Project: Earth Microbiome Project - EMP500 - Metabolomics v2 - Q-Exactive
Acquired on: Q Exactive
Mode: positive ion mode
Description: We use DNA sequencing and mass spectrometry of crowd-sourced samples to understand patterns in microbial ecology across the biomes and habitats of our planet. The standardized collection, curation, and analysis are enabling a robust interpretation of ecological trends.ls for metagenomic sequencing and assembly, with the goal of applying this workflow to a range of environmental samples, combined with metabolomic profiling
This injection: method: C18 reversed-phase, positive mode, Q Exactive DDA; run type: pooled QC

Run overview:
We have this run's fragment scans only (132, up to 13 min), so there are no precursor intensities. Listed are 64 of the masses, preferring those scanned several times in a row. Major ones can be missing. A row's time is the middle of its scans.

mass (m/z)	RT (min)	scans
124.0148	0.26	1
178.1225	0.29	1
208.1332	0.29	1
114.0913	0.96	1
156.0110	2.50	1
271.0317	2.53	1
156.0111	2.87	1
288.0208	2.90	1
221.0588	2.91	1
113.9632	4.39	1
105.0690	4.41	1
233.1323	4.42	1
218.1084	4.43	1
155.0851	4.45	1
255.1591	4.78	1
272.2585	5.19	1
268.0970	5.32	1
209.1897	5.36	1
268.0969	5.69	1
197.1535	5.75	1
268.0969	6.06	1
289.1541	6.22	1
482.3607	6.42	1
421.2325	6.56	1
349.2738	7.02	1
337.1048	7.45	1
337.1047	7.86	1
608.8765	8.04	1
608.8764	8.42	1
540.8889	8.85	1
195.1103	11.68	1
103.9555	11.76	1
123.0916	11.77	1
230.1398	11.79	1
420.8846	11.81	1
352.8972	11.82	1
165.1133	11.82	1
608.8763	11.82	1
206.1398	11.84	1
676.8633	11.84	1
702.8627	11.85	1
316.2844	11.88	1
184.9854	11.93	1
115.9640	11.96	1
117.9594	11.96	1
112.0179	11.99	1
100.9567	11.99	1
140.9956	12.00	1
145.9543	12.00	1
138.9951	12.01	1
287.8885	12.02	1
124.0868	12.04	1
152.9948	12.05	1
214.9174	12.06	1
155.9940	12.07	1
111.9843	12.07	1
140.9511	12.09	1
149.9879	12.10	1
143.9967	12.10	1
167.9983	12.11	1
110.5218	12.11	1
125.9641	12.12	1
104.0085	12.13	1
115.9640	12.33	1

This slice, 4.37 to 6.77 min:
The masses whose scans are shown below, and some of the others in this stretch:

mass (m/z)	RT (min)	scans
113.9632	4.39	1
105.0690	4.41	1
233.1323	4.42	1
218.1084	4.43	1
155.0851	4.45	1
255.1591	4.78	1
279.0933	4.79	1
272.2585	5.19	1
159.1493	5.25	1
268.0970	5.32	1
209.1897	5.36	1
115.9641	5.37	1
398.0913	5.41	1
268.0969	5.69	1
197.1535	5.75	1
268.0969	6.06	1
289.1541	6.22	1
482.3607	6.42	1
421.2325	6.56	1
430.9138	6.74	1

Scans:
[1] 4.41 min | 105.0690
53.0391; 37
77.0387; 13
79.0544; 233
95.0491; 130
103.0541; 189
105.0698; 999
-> The ion is C8H9+.

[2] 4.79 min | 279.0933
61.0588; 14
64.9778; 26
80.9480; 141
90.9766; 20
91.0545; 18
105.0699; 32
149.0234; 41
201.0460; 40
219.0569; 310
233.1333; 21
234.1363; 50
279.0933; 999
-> Best ion formula, uncertain: C18H16OP+. This scan alone may not settle the call.

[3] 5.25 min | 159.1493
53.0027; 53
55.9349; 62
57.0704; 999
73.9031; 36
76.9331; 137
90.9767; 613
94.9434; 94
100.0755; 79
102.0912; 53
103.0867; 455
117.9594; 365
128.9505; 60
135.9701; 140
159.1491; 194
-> Likely N-Nitrosodibutylamine (NDBA), CCCCN(CCCC)N=O (C8H18N2O, [M+H]+). Class: Organonitrogen compounds.
Assigned peaks:
m/z 53.0027 C3HO+
m/z 57.0704 C4H9+
m/z 100.0755 C5H10NO+
m/z 102.0912 C5H12NO+
m/z 103.0867 C4H11N2O+
m/z 159.1491 precursor
Structure candidates for C8H18N2O [M+H]+, most likely first:
72% N-Nitrosodibutylamine (NDBA), CCCCN(CCCC)N=O
9% N,N-bis(2-methylpropyl)nitrous amide, CC(C)CN(CC(C)C)N=O
19% something else

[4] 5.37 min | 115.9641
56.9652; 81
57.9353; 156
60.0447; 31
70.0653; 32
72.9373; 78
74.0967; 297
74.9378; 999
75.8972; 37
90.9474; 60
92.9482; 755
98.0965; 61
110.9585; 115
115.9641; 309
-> Reads as inorganic or metal-containing ion.

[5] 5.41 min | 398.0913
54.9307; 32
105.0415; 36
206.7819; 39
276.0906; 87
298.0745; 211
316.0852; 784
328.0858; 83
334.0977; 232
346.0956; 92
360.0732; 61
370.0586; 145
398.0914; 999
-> Candidate ion formulas, none certain: C17H22NO6P2+ 0.12. Neutral losses: C2H4 to 370.0586.

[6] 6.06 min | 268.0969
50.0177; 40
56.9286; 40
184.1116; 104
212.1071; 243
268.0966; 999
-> The ion is C16H14NO3+.
Assigned peaks:
m/z 184.1116 C13H14N+
m/z 212.1071 C14H14NO+
m/z 268.0966 precursor

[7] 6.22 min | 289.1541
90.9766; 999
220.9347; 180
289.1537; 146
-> Best ion formula, uncertain: C12H27NaO4P+. This scan alone may not settle the call. Much of the strong signal is not assigned to this ion.

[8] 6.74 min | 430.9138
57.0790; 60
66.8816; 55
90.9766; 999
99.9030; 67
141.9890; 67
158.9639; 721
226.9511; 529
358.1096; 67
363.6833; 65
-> Reads as salt cluster ion.

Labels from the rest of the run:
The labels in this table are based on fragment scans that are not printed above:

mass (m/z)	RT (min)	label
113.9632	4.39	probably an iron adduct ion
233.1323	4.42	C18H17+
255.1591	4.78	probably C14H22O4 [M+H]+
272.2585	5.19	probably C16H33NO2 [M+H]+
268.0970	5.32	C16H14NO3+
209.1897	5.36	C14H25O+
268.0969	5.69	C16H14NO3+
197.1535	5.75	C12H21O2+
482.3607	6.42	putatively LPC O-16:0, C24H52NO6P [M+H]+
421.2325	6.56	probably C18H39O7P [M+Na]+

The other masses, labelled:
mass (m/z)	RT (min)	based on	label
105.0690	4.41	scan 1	probably C8H9+
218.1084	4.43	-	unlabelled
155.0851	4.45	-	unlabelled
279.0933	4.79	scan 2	tentatively C18H16OP+
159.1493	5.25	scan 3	likely N-Nitrosodibutylamine (NDBA), C8H18N2O [M+H]+
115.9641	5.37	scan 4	probably an inorganic or metal-containing ion
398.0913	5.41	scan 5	unlabelled
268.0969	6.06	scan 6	C16H14NO3+
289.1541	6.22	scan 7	tentatively C12H27NaO4P+ (the spectrum may be mixed)
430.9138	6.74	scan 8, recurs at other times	probably a salt cluster ion (perhaps background, or a peak's tail)